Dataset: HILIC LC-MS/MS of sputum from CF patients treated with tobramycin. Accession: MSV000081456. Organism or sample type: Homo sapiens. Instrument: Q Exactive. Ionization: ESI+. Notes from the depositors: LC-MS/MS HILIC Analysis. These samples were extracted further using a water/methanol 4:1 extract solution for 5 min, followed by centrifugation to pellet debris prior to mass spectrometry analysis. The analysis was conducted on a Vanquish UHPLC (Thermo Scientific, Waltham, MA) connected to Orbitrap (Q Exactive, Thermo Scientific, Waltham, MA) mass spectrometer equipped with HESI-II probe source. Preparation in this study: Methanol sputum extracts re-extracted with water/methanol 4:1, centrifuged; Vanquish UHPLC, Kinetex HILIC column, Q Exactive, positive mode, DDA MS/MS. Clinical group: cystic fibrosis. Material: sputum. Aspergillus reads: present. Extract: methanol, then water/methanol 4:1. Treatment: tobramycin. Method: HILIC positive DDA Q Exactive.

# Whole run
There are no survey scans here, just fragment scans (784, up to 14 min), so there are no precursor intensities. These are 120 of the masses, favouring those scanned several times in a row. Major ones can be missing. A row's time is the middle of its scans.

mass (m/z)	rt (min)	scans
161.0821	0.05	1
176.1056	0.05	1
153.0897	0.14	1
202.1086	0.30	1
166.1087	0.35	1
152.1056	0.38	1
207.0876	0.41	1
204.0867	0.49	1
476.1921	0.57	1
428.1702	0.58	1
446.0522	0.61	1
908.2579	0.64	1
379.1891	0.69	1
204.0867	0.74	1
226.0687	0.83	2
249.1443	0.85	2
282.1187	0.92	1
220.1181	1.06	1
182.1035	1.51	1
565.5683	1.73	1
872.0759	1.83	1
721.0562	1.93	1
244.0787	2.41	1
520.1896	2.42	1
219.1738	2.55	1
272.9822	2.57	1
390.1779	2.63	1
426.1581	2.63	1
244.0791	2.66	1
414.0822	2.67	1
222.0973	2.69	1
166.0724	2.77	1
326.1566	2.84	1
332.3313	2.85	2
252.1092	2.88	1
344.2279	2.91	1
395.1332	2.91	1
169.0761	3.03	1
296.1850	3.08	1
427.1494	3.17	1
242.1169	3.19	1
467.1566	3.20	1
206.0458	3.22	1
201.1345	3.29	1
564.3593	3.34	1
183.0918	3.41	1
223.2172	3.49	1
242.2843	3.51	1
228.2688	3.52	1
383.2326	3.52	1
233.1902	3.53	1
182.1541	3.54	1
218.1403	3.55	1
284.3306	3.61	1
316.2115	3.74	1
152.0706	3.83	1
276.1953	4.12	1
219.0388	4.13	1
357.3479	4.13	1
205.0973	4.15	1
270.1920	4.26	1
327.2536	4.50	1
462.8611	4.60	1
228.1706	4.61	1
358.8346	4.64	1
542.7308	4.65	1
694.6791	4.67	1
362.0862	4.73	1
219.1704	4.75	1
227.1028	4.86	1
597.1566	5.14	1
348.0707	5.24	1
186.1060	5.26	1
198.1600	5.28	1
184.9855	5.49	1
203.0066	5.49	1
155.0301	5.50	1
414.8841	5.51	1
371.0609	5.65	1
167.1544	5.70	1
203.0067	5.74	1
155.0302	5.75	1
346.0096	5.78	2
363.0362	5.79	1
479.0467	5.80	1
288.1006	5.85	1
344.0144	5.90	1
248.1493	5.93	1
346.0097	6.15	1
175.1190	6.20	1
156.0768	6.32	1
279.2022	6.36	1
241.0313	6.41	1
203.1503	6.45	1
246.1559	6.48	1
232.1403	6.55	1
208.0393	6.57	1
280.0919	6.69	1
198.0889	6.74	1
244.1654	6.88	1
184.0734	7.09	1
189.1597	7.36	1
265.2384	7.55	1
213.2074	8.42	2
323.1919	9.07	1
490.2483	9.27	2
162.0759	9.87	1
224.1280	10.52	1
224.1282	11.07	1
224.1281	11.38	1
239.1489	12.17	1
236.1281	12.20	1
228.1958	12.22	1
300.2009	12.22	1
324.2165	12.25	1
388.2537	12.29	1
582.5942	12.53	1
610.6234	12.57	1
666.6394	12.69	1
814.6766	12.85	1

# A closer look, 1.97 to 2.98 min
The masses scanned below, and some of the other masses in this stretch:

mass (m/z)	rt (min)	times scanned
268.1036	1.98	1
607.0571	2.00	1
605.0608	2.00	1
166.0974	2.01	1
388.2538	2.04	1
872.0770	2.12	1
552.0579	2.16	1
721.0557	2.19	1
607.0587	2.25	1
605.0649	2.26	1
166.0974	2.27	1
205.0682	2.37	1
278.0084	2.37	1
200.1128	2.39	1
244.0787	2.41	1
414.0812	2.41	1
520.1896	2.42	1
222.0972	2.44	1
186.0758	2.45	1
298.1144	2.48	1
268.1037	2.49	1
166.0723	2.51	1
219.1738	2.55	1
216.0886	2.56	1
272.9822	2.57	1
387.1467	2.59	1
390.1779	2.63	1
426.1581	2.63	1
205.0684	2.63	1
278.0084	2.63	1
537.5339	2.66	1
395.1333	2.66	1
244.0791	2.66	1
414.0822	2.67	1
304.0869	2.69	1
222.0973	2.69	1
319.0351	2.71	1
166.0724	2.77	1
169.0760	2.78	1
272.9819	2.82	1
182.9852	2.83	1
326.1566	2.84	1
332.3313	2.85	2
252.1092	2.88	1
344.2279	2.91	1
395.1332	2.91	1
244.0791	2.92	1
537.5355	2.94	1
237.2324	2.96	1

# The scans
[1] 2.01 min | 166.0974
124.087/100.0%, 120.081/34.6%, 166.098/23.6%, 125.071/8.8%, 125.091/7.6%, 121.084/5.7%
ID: Ion C8H12N3O+, likely [M+H]+ of C8H11N3O; structure open. Estimated probability 0.85.
Annotated peaks:
  166.098 C8H12N3O+ precursor
  125.071 C6H9N2O+
  124.087 C6H10N3+

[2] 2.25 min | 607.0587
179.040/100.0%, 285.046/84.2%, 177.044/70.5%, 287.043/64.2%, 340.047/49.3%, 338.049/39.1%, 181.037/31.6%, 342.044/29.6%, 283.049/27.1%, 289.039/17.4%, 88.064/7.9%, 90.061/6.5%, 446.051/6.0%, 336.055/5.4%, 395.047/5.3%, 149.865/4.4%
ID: Ranked ion formulas (unconfirmed): C27H19N4O9S2+ 0.08.

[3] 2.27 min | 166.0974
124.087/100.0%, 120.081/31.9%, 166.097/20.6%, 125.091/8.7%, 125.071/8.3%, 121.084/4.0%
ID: Ion C8H12N3O+, likely [M+H]+ of C8H11N3O; structure open. Estimated probability 0.85.
Annotated peaks:
  166.097 C8H12N3O+ precursor
  125.071 C6H9N2O+
  124.087 C6H10N3+

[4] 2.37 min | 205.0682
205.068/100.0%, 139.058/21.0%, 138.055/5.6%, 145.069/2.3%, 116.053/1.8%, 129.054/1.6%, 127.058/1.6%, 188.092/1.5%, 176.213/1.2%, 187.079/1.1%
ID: Ion formula C6H14NaO6+; adduct and structure open. This ion alone may not settle the call.

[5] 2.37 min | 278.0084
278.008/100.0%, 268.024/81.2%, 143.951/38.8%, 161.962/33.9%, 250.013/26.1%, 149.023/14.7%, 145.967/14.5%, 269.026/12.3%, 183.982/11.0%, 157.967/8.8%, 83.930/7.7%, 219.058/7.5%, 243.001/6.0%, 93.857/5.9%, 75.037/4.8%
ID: Mass differences fit CO to 250.013, C5H8O4 to 145.967.

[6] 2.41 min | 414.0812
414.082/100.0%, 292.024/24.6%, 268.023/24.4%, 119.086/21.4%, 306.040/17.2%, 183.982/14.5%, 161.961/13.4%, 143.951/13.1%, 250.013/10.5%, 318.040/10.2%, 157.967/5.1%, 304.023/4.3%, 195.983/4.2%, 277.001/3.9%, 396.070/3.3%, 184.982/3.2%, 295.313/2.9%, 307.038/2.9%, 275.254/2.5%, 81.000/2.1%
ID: Mass differences fit H2O to 396.070, C6H10O4 to 268.023. Ranked ion formulas (unconfirmed): C12H20N3O11S+ 0.68. If right, neutral C12H19N3O11S, [M+H]+. If C12H20N3O11S+: assigned ions: 396.070 C12H18N3O10S+, 318.040 C10H12N3O7S+, 304.023 C9H10N3O7S+, 292.024 C8H10N3O7S+, 277.001 C9H9O8S+, 268.023 C6H10N3O7S+, 250.013 C6H8N3O6S+, 119.086 C9H11+, 81.000 CH5O2S+.

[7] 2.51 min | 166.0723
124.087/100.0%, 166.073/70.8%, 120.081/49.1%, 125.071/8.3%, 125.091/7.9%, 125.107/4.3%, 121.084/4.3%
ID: Tentative composition C6H8N5O+. Much of the strong signal is not assigned to this ion.

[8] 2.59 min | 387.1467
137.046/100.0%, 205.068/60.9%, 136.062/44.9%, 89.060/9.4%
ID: Low-mass fragments fit 137.046 C5H5N4O+, 136.062 C5H6N5+, 89.060 C4H9O2+.

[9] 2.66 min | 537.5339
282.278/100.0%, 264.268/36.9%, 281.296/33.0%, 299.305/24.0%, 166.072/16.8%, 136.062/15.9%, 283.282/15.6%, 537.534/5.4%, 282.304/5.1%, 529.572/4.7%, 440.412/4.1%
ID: Tentative composition C34H69N2O2+.

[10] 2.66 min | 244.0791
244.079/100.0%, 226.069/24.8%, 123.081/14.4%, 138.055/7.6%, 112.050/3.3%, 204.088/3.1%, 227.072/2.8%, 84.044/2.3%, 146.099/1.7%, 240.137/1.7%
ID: Tentatively N-acetylglucosamine, CC(=O)NC1C(O)OC(CO)C(O)C1O or a related isomer (C8H15NO6, [M+Na]+). Estimated probability 0.63. Likely class: Organooxygen compounds.
Ranked candidates for C8H15NO6 [M+Na]+:
  N-acetylglucosamine, CC(=O)NC1C(O)OC(CO)C(O)C1O 0.15
  CN(C=O)C1C(O)OC(CO)C(O)C1O 0.08
  N-Acetyl-D-Mannosamine, CC(=O)NC(C=O)C(O)C(O)C(O)CO 0.07
  CC(=O)NC1C(O)C(O)OC(CO)C1O 0.05
  none of these 0.65
Annotated peaks:
  244.079 C8H15NNaO6+ precursor
  226.069 C8H13NNaO5+
  204.088 C8H14NO5+
  138.055 C7H8NO2+
  123.081 C8H11O+
  84.044 C4H6NO+

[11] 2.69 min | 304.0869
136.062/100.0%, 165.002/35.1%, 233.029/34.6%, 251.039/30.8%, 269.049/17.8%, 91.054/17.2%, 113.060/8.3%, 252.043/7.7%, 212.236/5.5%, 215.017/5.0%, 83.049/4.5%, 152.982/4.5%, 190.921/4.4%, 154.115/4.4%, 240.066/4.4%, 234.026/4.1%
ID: Mass differences fit H2O + NH3 to 269.049. Low-mass fragments fit 136.062 C5H6N5+, 91.054 C7H7+.

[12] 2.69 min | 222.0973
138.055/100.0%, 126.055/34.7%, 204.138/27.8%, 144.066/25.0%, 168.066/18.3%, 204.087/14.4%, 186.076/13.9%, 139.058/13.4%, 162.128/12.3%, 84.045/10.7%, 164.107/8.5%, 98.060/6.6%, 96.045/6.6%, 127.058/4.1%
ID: Appears at about the same time as scan 10, and together they fit one molecule, C8H15NO6, as [M+Na]+ there and [M+H]+ here. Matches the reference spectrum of N-acetylglucosamine. Formula C8H15NO6, ion [M+H]+, structure O1C(O)C(NC(C)=O)C(O)C(O)C1CO. Alternative with the same formula: N-Acetyl-D-Mannosamine (CC(O)=NC(C=O)C(O)C(O)C(O)CO).
Annotated peaks:
  204.087 C8H14NO5+
  186.076 C8H12NO4+
  168.066 C8H10NO3+
  144.066 C6H10NO3+
  138.055 C7H8NO2+
  126.055 C6H8NO2+
  98.060 C5H8NO+
  96.045 C5H6NO+
  84.045 C4H6NO+

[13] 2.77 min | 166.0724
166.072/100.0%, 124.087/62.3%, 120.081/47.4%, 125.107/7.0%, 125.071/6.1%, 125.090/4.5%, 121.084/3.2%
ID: Tentative composition C6H8N5O+.

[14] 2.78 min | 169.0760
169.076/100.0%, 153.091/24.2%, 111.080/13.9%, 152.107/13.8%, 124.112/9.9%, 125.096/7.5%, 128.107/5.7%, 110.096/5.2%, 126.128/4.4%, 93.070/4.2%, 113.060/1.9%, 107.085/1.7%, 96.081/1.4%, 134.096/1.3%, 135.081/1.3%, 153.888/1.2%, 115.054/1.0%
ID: Low-mass fragments fit 107.085 C8H11+, 93.070 C7H9+.

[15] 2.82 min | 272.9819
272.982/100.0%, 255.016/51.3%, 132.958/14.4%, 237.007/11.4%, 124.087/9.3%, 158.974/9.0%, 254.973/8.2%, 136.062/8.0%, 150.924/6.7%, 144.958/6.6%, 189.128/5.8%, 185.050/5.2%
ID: No annotation.

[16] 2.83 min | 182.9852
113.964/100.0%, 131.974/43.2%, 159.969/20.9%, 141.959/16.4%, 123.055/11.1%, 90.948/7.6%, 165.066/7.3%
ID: Reads as inorganic or metal-containing ion. Estimated probability 0.80.

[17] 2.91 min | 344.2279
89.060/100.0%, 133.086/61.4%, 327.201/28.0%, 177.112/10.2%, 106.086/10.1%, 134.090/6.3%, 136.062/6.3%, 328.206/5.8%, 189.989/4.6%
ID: Tentatively heptaethylene glycol, OCCOCCOCCOCCOCCOCCOCCO (C14H30O8, [M+NH4]+). Estimated probability 0.66. Likely class: Organooxygen compounds.
Ranked candidates for C14H30O8 [M+NH4]+:
  heptaethylene glycol, OCCOCCOCCOCCOCCOCCOCCO 0.66
  none of these 0.34
Annotated peaks:
  327.201 C14H31O8+
  177.112 C8H17O4+
  133.086 C6H13O3+
  89.060 C4H9O2+

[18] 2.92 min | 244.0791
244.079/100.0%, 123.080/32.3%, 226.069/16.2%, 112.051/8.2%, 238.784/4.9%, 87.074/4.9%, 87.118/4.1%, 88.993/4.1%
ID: [M+Na]+ of C8H15NO6; probably N-acetylglucosamine, CC(=O)NC1C(O)OC(CO)C(O)C1O or a near isomer. Estimated probability 0.71. Likely class: Organooxygen compounds. A better scan would help confirm this.
Ranked candidates for C8H15NO6 [M+Na]+:
  N-acetylglucosamine, CC(=O)NC1C(O)OC(CO)C(O)C1O 0.33
  N-Acetyl-D-Mannosamine, CC(=O)NC(C=O)C(O)C(O)C(O)CO 0.05
  CC(=O)NC1C(O)C(O)OC(CO)C1O 0.03
  none of these 0.59
Annotated peaks:
  244.079 C8H15NNaO6+ precursor
  226.069 C8H13NNaO5+
  123.080 C8H11O+

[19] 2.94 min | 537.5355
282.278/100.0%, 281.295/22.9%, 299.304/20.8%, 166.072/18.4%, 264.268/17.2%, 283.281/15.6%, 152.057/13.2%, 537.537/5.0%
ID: Ranked ion formulas (unconfirmed): C34H69N2O2+ 0.56. If right, neutral C34H68N2O2, [M+H]+. If C34H69N2O2+: assigned product ions: 282.278 C18H36NO+, 281.295 C18H37N2+, 264.268 C18H34N+.

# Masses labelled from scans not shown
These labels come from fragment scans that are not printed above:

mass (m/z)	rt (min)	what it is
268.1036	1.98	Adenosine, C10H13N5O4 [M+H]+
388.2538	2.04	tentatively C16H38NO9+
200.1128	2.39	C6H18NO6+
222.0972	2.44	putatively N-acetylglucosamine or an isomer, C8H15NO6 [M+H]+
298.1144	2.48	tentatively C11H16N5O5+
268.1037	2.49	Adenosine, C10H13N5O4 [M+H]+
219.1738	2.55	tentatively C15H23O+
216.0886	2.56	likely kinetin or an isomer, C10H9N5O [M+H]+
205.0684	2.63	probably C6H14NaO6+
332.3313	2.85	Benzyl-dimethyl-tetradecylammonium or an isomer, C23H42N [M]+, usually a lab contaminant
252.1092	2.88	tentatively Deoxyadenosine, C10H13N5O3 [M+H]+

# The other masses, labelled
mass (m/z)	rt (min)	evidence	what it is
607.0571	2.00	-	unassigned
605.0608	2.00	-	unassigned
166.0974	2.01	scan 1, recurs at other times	probably C8H11N3O [M+H]+ (perhaps background, or a peak's tail)
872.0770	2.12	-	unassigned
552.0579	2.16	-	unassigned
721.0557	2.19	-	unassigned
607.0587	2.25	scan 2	unassigned
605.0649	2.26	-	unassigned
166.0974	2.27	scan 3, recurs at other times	probably C8H11N3O [M+H]+ (perhaps background, or a peak's tail)
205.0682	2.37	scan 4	probably C6H14NaO6+
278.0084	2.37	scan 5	unassigned
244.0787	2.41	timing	probably [M+Na]+ of the molecule that gives 222.0972 (putatively N-acetylglucosamine or an isomer)
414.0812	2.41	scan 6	unassigned
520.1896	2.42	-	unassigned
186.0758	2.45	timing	probably [M+H-2H2O]+ of the molecule that gives 222.0972 (putatively N-acetylglucosamine or an isomer)
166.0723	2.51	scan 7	tentatively C6H8N5O+ (the spectrum may be mixed)
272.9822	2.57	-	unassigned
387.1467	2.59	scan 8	unassigned
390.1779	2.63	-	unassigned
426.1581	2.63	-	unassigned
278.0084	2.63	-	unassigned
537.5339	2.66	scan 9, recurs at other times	tentatively C34H69N2O2+ (perhaps background, or a peak's tail)
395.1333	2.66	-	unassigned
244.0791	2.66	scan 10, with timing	probably [M+Na]+ of the molecule that gives 222.0973 (putatively N-acetylglucosamine or an isomer)
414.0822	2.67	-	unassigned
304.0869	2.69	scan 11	unassigned
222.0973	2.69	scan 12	putatively N-acetylglucosamine or an isomer, C8H15NO6 [M+H]+
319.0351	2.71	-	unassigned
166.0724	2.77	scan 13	tentatively C6H8N5O+
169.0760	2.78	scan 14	unassigned
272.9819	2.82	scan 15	unassigned
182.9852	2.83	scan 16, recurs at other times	probably an inorganic or metal-containing ion (perhaps background, or a peak's tail)
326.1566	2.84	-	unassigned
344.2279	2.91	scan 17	tentatively heptaethylene glycol, C14H30O8 [M+NH4]+, usually a lab contaminant
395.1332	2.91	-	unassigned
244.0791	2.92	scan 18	likely N-acetylglucosamine or an isomer, C8H15NO6 [M+Na]+
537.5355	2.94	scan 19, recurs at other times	unassigned (perhaps background, or a peak's tail)
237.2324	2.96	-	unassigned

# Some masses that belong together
- At 2.44 min, 3 masses probably come from one molecule, putatively N-acetylglucosamine or an isomer (C8H15NO6): 222.0972 [M+H]+, 244.0787 [M+Na]+ and 186.0758 [M+H-2H2O]+.
- At 2.69 min, 2 masses probably come from one molecule, putatively N-acetylglucosamine or an isomer (C8H15NO6): 222.0973 [M+H]+ and 244.0791 [M+Na]+.